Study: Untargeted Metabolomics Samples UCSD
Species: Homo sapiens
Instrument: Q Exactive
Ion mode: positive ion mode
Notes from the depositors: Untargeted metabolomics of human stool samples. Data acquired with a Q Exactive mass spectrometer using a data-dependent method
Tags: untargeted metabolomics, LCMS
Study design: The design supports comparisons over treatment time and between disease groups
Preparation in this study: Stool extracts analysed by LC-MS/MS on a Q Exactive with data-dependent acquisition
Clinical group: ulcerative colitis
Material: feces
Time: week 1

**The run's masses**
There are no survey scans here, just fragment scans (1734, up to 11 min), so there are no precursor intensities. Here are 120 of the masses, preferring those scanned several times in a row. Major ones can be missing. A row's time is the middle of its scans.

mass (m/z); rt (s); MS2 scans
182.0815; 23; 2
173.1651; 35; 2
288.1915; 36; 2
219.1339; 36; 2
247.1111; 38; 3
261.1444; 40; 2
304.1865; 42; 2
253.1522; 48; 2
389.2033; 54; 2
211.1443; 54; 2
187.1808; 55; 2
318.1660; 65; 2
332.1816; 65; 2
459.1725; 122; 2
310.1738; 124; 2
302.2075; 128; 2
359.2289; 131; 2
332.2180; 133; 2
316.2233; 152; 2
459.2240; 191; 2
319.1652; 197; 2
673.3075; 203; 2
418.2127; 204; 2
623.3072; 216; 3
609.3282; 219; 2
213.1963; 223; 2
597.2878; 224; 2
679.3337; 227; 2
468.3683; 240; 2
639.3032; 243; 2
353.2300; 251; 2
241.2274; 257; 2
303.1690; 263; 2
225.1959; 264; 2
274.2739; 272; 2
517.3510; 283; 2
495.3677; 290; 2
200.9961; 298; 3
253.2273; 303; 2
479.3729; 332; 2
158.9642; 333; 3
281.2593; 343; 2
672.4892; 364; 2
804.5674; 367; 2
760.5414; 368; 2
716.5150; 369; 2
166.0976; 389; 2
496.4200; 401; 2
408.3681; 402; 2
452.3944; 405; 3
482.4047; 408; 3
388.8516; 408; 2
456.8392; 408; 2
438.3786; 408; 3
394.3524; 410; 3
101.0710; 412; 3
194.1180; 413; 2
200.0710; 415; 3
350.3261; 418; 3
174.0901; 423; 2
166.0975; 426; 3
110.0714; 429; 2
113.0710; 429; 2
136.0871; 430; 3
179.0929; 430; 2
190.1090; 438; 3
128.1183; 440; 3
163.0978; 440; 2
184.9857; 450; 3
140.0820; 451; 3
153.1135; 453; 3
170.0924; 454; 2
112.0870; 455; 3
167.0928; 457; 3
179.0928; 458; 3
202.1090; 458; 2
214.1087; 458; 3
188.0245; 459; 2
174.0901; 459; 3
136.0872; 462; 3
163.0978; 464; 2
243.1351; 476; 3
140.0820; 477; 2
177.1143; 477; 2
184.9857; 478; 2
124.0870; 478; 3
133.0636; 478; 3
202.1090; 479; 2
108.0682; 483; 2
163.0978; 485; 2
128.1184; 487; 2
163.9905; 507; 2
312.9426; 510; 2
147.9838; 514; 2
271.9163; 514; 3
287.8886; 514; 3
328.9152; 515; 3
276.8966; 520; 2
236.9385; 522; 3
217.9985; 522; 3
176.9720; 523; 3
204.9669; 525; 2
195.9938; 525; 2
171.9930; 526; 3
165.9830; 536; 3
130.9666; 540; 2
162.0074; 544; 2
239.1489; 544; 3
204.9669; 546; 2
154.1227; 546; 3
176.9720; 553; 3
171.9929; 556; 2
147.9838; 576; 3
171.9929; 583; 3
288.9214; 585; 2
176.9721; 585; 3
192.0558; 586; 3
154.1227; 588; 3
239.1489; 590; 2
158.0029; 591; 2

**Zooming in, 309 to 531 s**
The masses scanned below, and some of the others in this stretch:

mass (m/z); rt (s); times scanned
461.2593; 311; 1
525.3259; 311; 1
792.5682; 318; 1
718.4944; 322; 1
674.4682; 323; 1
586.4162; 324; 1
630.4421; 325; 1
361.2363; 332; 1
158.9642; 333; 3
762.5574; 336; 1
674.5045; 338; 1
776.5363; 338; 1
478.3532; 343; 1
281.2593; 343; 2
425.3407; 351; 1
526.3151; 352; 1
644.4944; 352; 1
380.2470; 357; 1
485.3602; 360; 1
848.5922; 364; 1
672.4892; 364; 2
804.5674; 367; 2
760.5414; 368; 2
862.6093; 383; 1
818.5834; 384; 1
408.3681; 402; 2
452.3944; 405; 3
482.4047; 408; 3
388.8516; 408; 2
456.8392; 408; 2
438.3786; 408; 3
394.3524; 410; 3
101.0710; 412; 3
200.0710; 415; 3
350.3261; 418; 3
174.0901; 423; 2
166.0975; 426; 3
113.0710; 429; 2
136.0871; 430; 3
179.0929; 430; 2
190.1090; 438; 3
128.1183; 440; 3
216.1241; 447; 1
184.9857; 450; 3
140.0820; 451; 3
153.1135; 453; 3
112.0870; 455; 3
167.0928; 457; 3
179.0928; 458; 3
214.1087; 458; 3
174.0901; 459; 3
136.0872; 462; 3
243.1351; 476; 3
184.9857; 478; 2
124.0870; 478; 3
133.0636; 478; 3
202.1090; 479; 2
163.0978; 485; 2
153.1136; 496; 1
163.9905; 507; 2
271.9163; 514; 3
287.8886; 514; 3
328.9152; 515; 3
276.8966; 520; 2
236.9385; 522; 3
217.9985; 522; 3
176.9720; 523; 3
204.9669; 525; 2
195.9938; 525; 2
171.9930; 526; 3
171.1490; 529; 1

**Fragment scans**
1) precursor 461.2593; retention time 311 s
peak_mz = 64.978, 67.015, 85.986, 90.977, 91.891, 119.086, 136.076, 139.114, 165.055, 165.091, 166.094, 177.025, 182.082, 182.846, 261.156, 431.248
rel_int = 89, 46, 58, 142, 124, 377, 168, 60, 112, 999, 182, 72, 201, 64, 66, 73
Low-mass fragments fit 136.076 C8H10NO+, 119.086 C9H11+. Possible markers: 136.076 (tyrosine immonium). Formula: undetermined. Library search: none.

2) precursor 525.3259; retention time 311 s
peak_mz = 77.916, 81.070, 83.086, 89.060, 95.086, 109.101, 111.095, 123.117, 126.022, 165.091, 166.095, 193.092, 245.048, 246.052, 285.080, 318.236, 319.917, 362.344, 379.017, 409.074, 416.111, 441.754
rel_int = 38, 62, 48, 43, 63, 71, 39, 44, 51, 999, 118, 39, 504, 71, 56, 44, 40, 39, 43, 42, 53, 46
Low-mass fragments fit 165.091 C10H13O2+, 109.101 C8H13+, 95.086 C7H11+, 81.070 C6H9+. Formula: undetermined. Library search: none.

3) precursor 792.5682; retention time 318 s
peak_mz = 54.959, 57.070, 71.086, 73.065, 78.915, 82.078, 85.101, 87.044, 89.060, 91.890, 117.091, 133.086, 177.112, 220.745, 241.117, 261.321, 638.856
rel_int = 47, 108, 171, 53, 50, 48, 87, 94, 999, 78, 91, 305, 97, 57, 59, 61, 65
[M+NH4]+ of C38H78O15; a weak lead is CCCCCCCCCCOCCOCCOCCOCCOCCOCCOCCOCCOCCOCCOCCOCCOCCOCCO or something close to it. Class: Organooxygen compounds.
Fragment ions: m/z 177.112 C8H17O4+; m/z 133.086 C6H13O3+; m/z 117.091 C6H13O2+; m/z 89.060 C4H9O2+; m/z 87.044 C4H7O2+; m/z 85.101 C6H13+; m/z 73.065 C4H9O+; m/z 71.086 C5H11+; m/z 57.070 C4H9+

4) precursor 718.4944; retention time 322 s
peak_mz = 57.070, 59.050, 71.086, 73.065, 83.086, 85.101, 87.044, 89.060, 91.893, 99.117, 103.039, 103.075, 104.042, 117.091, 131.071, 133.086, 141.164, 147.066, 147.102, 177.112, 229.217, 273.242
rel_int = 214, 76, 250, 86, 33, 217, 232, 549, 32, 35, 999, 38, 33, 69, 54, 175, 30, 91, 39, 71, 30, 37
Likely CCCCCCCCCCOCCOCCOCCOCCOCCOCCOCCOCCOCCOCCOCCOCC(=O)O or a close isomer (C34H68O14, [M+NH4]+). Class: Carboxylic acids and derivatives.
Fragment ions: m/z 177.112 C8H17O4+; m/z 147.066 C6H11O4+; m/z 133.086 C6H13O3+; m/z 131.071 C6H11O3+; m/z 117.091 C6H13O2+; m/z 103.039 C4H7O3+; m/z 89.060 C4H9O2+; m/z 87.044 C4H7O2+; m/z 85.101 C6H13+; m/z 73.065 C4H9O+; m/z 71.086 C5H11+; m/z 59.050 C3H7O+; m/z 57.070 C4H9+

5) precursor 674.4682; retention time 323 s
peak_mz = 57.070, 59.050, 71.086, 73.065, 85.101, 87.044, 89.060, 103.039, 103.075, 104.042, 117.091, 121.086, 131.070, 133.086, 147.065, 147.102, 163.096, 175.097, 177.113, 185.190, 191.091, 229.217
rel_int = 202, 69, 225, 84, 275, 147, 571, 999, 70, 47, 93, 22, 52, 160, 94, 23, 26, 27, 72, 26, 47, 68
[M+NH4]+ of C32H64O13; a weak lead is CCCCCCCCCCOCCOCCOCCOCCOCCOCCOCCOCCOCCOCCOCC(=O)O or something close to it.
Fragment ions: m/z 229.217 C14H29O2+; m/z 191.091 C8H15O5+; m/z 177.113 C8H17O4+; m/z 147.065 C6H11O4+; m/z 133.086 C6H13O3+; m/z 131.070 C6H11O3+; m/z 117.091 C6H13O2+; m/z 103.075 C5H11O2+; m/z 103.039 C4H7O3+; m/z 89.060 C4H9O2+; m/z 87.044 C4H7O2+; m/z 85.101 C6H13+; m/z 73.065 C4H9O+; m/z 71.086 C5H11+; m/z 59.050 C3H7O+; m/z 57.070 C4H9+

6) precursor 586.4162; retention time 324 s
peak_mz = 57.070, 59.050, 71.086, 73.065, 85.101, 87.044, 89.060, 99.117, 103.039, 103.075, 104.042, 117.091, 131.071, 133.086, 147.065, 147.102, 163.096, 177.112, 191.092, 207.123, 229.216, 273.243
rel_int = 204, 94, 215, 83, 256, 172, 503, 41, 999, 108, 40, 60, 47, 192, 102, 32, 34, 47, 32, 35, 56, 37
[M+NH4]+ of C28H56O11; a weak lead is CCCCCCCCCCOCCOCCOCCOCCOCCOCCOCCOCCOCC(=O)O or something close to it.
Fragment ions: m/z 229.216 C14H29O2+; m/z 177.112 C8H17O4+; m/z 147.065 C6H11O4+; m/z 133.086 C6H13O3+; m/z 131.071 C6H11O3+; m/z 117.091 C6H13O2+; m/z 103.075 C5H11O2+; m/z 103.039 C4H7O3+; m/z 99.117 C7H15+; m/z 89.060 C4H9O2+; m/z 87.044 C4H7O2+; m/z 85.101 C6H13+; m/z 73.065 C4H9O+; m/z 71.086 C5H11+; m/z 59.050 C3H7O+; m/z 57.070 C4H9+

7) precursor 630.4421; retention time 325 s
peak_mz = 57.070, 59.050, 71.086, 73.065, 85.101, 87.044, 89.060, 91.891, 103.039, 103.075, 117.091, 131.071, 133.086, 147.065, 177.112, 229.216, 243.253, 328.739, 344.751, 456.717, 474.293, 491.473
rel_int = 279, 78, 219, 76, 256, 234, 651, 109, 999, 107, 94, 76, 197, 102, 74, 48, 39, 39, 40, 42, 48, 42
[M+NH4]+ of C30H60O12; a weak lead is CCCCCCCCCCOCCOCCOCCOCCOCCOCCOCCOCCOCCOCC(=O)O or something close to it. Class: Carboxylic acids and derivatives.
Fragment ions: m/z 229.216 C14H29O2+; m/z 177.112 C8H17O4+; m/z 147.065 C6H11O4+; m/z 133.086 C6H13O3+; m/z 131.071 C6H11O3+; m/z 117.091 C6H13O2+; m/z 103.075 C5H11O2+; m/z 103.039 C4H7O3+; m/z 89.060 C4H9O2+; m/z 87.044 C4H7O2+; m/z 85.101 C6H13+; m/z 73.065 C4H9O+; m/z 71.086 C5H11+; m/z 59.050 C3H7O+; m/z 57.070 C4H9+

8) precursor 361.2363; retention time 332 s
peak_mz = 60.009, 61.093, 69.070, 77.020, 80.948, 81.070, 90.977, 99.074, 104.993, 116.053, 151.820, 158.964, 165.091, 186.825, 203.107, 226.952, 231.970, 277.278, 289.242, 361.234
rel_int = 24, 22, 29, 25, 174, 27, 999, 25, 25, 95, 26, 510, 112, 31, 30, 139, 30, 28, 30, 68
Ion formula probably C20H34NaO4+. Another ion of the same compound would help confirm this. Much of the strong signal is not assigned to this ion.

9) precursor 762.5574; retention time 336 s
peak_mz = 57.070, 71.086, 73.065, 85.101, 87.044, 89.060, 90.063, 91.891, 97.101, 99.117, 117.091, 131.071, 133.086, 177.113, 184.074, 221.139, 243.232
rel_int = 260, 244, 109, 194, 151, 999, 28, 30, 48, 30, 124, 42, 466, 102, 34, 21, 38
Ion C37H80NO14+, likely [M+NH4]+ of C37H76O14; structure open. Class: Organooxygen compounds.
Fragment ions: m/z 177.113 C8H17O4+; m/z 133.086 C6H13O3+; m/z 131.071 C6H11O3+; m/z 117.091 C6H13O2+; m/z 97.101 C7H13+; m/z 89.060 C4H9O2+; m/z 87.044 C4H7O2+; m/z 85.101 C6H13+; m/z 73.065 C4H9O+; m/z 71.086 C5H11+; m/z 57.070 C4H9+
Chance of each structure for C37H76O14 [M+NH4]+: CCCCCCCCCCCOCCOCCOCCOCCOCCOCCOCCOCCOCCOCCOCCOCCOCCO: 0.46; not listed: 0.54

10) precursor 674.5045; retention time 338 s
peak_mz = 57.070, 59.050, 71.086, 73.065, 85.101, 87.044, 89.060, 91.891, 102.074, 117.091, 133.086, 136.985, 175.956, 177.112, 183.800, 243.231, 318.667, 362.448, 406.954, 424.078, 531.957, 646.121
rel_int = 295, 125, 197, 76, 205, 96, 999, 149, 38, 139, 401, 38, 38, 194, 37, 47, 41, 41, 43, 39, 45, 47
[M+NH4]+ of C33H68O12; a weak lead is CCCCCCCCCCCOCCOCCOCCOCCOCCOCCOCCOCCOCCOCCOCCO or something close to it. Class: Organooxygen compounds.
Fragment ions: m/z 243.231 C15H31O2+; m/z 177.112 C8H17O4+; m/z 133.086 C6H13O3+; m/z 117.091 C6H13O2+; m/z 89.060 C4H9O2+; m/z 87.044 C4H7O2+; m/z 85.101 C6H13+; m/z 73.065 C4H9O+; m/z 71.086 C5H11+; m/z 59.050 C3H7O+; m/z 57.070 C4H9+

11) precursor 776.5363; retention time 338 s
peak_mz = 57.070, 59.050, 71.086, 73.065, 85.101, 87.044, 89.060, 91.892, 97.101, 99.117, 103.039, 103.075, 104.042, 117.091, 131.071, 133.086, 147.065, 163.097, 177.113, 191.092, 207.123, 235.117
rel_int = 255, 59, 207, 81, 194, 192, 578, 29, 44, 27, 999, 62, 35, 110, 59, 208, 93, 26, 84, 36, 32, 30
Low-mass fragments fit 147.065 C6H11O4+, 133.086 C6H13O3+, 131.071 C6H11O3+, 117.091 C6H13O2+, 103.075 C5H11O2+, 103.039 C4H7O3+, 89.060 C4H9O2+, 87.044 C4H7O2+, 85.101 C6H13+, 73.065 C4H9O+, 71.086 C5H11+, 59.050 C3H7O+, 57.070 C4H9+. Possible markers: 133.086 (polyethylene glycol unit), 89.060 (polyethylene glycol unit). Formula: undetermined. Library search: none.

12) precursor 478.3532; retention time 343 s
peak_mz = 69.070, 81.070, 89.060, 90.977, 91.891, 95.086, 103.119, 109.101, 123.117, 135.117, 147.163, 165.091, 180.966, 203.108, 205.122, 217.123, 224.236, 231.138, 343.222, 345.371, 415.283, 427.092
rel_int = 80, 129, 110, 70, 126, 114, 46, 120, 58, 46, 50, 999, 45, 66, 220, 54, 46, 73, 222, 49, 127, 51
Ion formula probably C28H48NO5+.
Fragment ions: m/z 415.283 C26H39O4+; m/z 231.138 C15H19O2+; m/z 217.123 C14H17O2+; m/z 205.122 C13H17O2+; m/z 203.108 C13H15O2+; m/z 165.091 C10H13O2+; m/z 135.117 C10H15+; m/z 123.117 C9H15+; m/z 109.101 C8H13+; m/z 95.086 C7H11+; m/z 81.070 C6H9+; m/z 69.070 C5H9+

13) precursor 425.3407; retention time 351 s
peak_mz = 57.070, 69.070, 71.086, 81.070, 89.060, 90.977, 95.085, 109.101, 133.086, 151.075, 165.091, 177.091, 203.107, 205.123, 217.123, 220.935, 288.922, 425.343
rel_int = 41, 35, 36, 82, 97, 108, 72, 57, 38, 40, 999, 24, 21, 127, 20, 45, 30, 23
Ion C29H45O2+, likely [M+H]+ of C29H44O2; structure open. Class: Prenol lipids.
Fragment ions: m/z 425.343 C29H45O2+ (precursor); m/z 205.123 C13H17O2+; m/z 165.091 C10H13O2+; m/z 109.101 C8H13+; m/z 95.085 C7H11+; m/z 81.070 C6H9+; m/z 57.070 C4H9+
Chance of each structure for C29H44O2 [M+H]+: alpha-Tocotrienol, CC(C)=CCCC(C)=CCCC(C)=CCCC1(C)CCc2c(C)c(O)c(C)c(C)c2O1: 0.48; C=C(CCC=C(C)CCC=C(C)CCC=C(C)C)CCc1c(C)c(O)c(C)c(C)c1O: 0.11; C=CC(=C(C)CCC=C(C)CCCC(C)C)C1(C)CCc2c(C)c(O)c(C)c(C)c2O1: 0.05; not listed: 0.36

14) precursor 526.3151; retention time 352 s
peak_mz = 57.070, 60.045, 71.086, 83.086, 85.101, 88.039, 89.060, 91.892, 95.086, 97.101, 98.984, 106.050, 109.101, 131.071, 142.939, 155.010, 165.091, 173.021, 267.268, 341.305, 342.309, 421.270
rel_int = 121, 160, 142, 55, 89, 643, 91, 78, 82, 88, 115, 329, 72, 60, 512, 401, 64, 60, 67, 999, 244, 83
A weak lead: LPS 18:0, C24H48NO9P, [M+H]+.
Fragment ions: m/z 421.270 C21H42O6P+; m/z 341.305 C21H41O3+; m/z 267.268 C18H35O+; m/z 173.021 C3H10O6P+; m/z 165.091 C10H13O2+; m/z 155.010 C3H8O5P+; m/z 131.071 C6H11O3+; m/z 109.101 C8H13+; m/z 106.050 C3H8NO3+; m/z 98.984 H4O4P+; m/z 97.101 C7H13+; m/z 95.086 C7H11+; m/z 89.060 C4H9O2+; m/z 88.039 C3H6NO2+; m/z 85.101 C6H13+; m/z 83.086 C6H11+; m/z 71.086 C5H11+; m/z 60.045 C2H6NO+; m/z 57.070 C4H9+

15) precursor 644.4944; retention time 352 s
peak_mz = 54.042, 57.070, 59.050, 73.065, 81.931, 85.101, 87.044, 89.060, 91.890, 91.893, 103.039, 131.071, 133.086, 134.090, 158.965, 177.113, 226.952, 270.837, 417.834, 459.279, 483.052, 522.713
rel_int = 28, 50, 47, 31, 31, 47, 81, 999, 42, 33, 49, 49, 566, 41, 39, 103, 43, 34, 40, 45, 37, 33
Ion C32H70NO11+, likely [M+NH4]+ of C32H66O11; structure open. Class: Organooxygen compounds.
Fragment ions: m/z 459.279 C20H43O11+; m/z 177.113 C8H17O4+; m/z 133.086 C6H13O3+; m/z 131.071 C6H11O3+; m/z 103.039 C4H7O3+; m/z 89.060 C4H9O2+; m/z 87.044 C4H7O2+; m/z 85.101 C6H13+; m/z 59.050 C3H7O+; m/z 57.070 C4H9+
Chance of each structure for C32H66O11 [M+NH4]+: CCCCCCCCCCCCOCCOCCOCCOCCOCCOCCOCCOCCOCCOCCO: 0.37; CC(C)CC(C)CC(CC(C)C)OCCOCCOCCOCCOCCOCCOCCOCCOCCOCCO: 0.06; CCCCCCCCCCC(C)OCCOCCOCCOCCOCCOCCOCCOCCOCCOCCO (in silico): 0.04; not listed: 0.53

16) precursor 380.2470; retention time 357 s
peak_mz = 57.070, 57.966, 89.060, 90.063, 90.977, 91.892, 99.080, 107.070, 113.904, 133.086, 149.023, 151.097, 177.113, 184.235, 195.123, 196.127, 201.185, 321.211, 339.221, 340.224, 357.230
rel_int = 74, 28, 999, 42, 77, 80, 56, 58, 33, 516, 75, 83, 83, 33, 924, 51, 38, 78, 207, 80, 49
Low-mass fragments fit 151.097 C6H15O4+, 133.086 C6H13O3+, 107.070 C4H11O3+, 99.080 C6H11O+, 89.060 C4H9O2+, 57.070 C4H9+. Possible markers: 133.086 (polyethylene glycol unit), 89.060 (polyethylene glycol unit). Candidate ion formulas, none certain: C18H38NO5S+, score 0.33. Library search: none.

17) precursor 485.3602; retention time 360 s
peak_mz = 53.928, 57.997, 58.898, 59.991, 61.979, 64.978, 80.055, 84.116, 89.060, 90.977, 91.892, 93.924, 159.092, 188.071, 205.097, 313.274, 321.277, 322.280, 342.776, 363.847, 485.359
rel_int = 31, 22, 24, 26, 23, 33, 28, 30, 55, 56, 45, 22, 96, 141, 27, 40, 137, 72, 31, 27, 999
Ion formula C29H50NaO4+; adduct and structure open. Another ion of the same compound would help confirm this.

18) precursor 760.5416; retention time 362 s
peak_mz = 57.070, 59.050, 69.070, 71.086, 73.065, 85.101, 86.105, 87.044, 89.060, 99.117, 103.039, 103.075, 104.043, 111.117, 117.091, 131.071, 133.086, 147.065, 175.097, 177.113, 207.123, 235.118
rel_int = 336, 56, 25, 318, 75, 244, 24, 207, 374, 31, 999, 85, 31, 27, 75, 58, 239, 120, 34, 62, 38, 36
[M+NH4]+ of C37H74O14; a weak lead is CCCCCCCCCCCCCOCCOCCOCCOCCOCCOCCOCCOCCOCCOCCOCCOCC(=O)O or something close to it. Class: Carboxylic acids and derivatives.
Fragment ions: m/z 177.113 C8H17O4+; m/z 147.065 C6H11O4+; m/z 133.086 C6H13O3+; m/z 131.071 C6H11O3+; m/z 117.091 C6H13O2+; m/z 103.075 C5H11O2+; m/z 103.039 C4H7O3+; m/z 89.060 C4H9O2+; m/z 87.044 C4H7O2+; m/z 85.101 C6H13+; m/z 73.065 C4H9O+; m/z 71.086 C5H11+; m/z 59.050 C3H7O+; m/z 57.070 C4H9+

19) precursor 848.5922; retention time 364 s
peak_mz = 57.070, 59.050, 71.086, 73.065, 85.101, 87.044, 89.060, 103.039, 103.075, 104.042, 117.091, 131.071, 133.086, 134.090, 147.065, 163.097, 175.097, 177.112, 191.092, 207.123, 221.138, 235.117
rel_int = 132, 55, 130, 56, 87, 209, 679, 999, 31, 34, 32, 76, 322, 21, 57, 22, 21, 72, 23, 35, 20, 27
Ion C41H86NO16+, likely [M+NH4]+ of C41H82O16; structure open. Class: Carboxylic acids and derivatives.
Fragment ions: m/z 177.112 C8H17O4+; m/z 147.065 C6H11O4+; m/z 133.086 C6H13O3+; m/z 131.071 C6H11O3+; m/z 103.039 C4H7O3+; m/z 89.060 C4H9O2+; m/z 87.044 C4H7O2+; m/z 85.101 C6H13+; m/z 73.065 C4H9O+; m/z 71.086 C5H11+; m/z 59.050 C3H7O+; m/z 57.070 C4H9+
Chance of each structure for C41H82O16 [M+NH4]+: CCCCCCCCCCCCCOCCOCCOCCOCCOCCOCCOCCOCCOCCOCCOCCOCCOCCOCC(=O)O (in silico): 0.09; CCCCCCCCCCCCCOC(=O)COCCOCCOCCOCCOCCOCCOCCOCCOCCOCCOCCOCCOCCO (in silico): 0.03; not listed: 0.88

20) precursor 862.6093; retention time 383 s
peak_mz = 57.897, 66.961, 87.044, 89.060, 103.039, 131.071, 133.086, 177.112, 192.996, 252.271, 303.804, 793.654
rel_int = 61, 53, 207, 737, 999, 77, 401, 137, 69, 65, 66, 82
Low-mass fragments fit 133.086 C6H13O3+, 131.071 C6H11O3+, 103.039 C4H7O3+, 89.060 C4H9O2+, 87.044 C4H7O2+. Possible markers: 133.086 (polyethylene glycol unit), 89.060 (polyethylene glycol unit). Formula: undetermined. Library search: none.

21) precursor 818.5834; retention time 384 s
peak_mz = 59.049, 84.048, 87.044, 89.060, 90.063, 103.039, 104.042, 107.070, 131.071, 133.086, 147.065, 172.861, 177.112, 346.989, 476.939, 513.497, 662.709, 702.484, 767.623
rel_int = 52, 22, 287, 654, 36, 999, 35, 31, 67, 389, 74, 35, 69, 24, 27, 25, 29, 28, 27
Ion formula probably C40H84NO15+. The call may need more than this one scan.
Fragment ions: m/z 177.112 C8H17O4+; m/z 147.065 C6H11O4+; m/z 133.086 C6H13O3+; m/z 131.071 C6H11O3+; m/z 103.039 C4H7O3+; m/z 89.060 C4H9O2+; m/z 87.044 C4H7O2+; m/z 59.049 C3H7O+
Chance of each structure for C40H80O15 [M+NH4]+: CCCCCCCCCCCCCC(=O)OCCOCCOCCOCCOCCOCCOCCOCCOCCOCCOCCOCCOCCO: 0.35; not listed: 0.65

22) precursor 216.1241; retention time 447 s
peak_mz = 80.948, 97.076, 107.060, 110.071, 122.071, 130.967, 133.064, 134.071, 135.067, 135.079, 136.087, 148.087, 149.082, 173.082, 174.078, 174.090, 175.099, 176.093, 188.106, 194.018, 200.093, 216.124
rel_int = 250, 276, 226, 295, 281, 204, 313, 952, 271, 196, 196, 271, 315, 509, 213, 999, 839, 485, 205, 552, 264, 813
Ion formula probably C11H14N5+. The call may need more than this one scan.
Fragment ions: m/z 216.124 C11H14N5+ (precursor); m/z 200.093 C10H10N5+; m/z 188.106 C10H12N4+•; m/z 176.093 C8H10N5+; m/z 175.099 C9H11N4+; m/z 174.090 C9H10N4+•; m/z 174.078 C8H8N5+; m/z 173.082 C9H9N4+; m/z 149.082 C7H9N4+; m/z 148.087 C8H10N3+; m/z 136.087 C7H10N3+; m/z 135.079 C7H9N3+•; m/z 135.067 C6H7N4+; m/z 134.071 C7H8N3+; m/z 133.064 C7H7N3+•; m/z 122.071 C6H8N3+; m/z 110.071 C5H8N3+; m/z 107.060 C6H7N2+; m/z 97.076 C5H9N2+

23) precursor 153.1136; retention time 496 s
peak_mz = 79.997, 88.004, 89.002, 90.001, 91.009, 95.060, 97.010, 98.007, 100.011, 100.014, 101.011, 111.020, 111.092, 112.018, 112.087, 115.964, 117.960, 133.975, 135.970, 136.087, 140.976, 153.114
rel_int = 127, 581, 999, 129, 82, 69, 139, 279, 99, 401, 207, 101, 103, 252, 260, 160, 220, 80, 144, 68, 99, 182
Ion formula C7H13N4+; adduct and structure open. A better scan would help confirm this. Much of the strong signal is not assigned to this ion.

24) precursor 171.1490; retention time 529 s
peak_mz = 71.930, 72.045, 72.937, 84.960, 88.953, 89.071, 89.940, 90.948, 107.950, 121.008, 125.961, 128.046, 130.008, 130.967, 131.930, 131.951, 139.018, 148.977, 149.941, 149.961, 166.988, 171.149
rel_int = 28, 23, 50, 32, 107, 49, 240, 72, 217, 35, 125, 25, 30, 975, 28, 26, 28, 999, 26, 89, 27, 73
Ion formula probably C9H19N2O+. The call may need more than this one scan. Much of the strong signal is not assigned to this ion.

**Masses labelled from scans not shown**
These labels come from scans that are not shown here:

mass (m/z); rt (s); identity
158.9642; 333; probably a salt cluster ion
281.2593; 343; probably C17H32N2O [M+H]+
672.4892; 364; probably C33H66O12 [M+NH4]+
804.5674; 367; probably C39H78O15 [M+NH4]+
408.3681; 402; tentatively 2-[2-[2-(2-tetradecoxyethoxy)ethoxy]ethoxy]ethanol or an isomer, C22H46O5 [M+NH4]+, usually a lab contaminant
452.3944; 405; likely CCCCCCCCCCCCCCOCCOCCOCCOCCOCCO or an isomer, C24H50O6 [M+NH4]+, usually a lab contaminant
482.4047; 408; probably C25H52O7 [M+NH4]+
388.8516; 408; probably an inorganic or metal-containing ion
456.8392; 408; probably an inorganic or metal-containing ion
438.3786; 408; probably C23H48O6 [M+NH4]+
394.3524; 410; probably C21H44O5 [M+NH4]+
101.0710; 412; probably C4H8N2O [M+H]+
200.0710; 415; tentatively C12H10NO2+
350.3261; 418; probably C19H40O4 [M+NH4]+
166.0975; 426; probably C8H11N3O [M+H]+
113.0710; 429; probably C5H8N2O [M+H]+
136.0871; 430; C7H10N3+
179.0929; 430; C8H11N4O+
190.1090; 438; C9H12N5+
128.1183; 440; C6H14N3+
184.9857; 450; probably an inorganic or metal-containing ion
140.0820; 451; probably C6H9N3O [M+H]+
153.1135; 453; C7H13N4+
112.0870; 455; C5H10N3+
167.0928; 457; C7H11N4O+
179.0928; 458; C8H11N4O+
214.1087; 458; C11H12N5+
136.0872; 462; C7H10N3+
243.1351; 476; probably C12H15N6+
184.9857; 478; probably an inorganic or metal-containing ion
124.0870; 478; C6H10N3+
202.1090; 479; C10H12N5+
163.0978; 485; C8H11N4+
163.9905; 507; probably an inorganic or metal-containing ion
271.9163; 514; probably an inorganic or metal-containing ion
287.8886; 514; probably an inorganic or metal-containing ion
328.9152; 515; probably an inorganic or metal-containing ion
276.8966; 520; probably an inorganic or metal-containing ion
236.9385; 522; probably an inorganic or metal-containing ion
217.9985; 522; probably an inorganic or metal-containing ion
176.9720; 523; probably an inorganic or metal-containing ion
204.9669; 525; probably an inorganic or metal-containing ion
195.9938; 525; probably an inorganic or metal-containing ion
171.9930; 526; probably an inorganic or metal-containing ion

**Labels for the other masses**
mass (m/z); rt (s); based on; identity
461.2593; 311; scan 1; no label
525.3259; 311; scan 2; no label
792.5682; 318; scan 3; tentatively CCCCCCCCCCOCCOCCOCCOCCOCCOCCOCCOCCOCCOCCOCCOCCOCCOCCO or an isomer, C38H78O15 [M+NH4]+, usually a lab contaminant
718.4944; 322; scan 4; likely CCCCCCCCCCOCCOCCOCCOCCOCCOCCOCCOCCOCCOCCOCCOCC(=O)O or an isomer, C34H68O14 [M+NH4]+, usually a lab contaminant
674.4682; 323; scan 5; tentatively CCCCCCCCCCOCCOCCOCCOCCOCCOCCOCCOCCOCCOCCOCC(=O)O or an isomer, C32H64O13 [M+NH4]+, usually a lab contaminant
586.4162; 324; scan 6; tentatively CCCCCCCCCCOCCOCCOCCOCCOCCOCCOCCOCCOCC(=O)O or an isomer, C28H56O11 [M+NH4]+, usually a lab contaminant
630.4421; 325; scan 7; tentatively CCCCCCCCCCOCCOCCOCCOCCOCCOCCOCCOCCOCCOCC(=O)O or an isomer, C30H60O12 [M+NH4]+, usually a lab contaminant
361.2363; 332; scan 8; tentatively C20H34NaO4+ (the spectrum may be mixed)
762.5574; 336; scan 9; probably C37H76O14 [M+NH4]+
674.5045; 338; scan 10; tentatively CCCCCCCCCCCOCCOCCOCCOCCOCCOCCOCCOCCOCCOCCOCCO or an isomer, C33H68O12 [M+NH4]+, usually a lab contaminant
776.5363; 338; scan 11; no label
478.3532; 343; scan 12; tentatively C28H48NO5+
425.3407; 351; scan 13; probably C29H44O2 [M+H]+
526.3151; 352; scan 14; tentatively LPS 18:0, C24H48NO9P [M+H]+
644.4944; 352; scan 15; probably C32H66O11 [M+NH4]+, in a PEG-type series, so probably a contaminant
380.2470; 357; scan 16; no label
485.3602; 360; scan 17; probably C29H50NaO4+
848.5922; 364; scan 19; probably C41H82O16 [M+NH4]+
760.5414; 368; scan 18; tentatively CCCCCCCCCCCCCOCCOCCOCCOCCOCCOCCOCCOCCOCCOCCOCCOCC(=O)O or an isomer, C37H74O14 [M+NH4]+, usually a lab contaminant
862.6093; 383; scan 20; no label
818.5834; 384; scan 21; tentatively C40H84NO15+
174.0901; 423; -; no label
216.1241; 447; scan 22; tentatively C11H14N5+
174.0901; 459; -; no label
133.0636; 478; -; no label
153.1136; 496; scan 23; probably C7H13N4+ (the spectrum may be mixed)
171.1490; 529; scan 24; tentatively C9H19N2O+ (the spectrum may be mixed)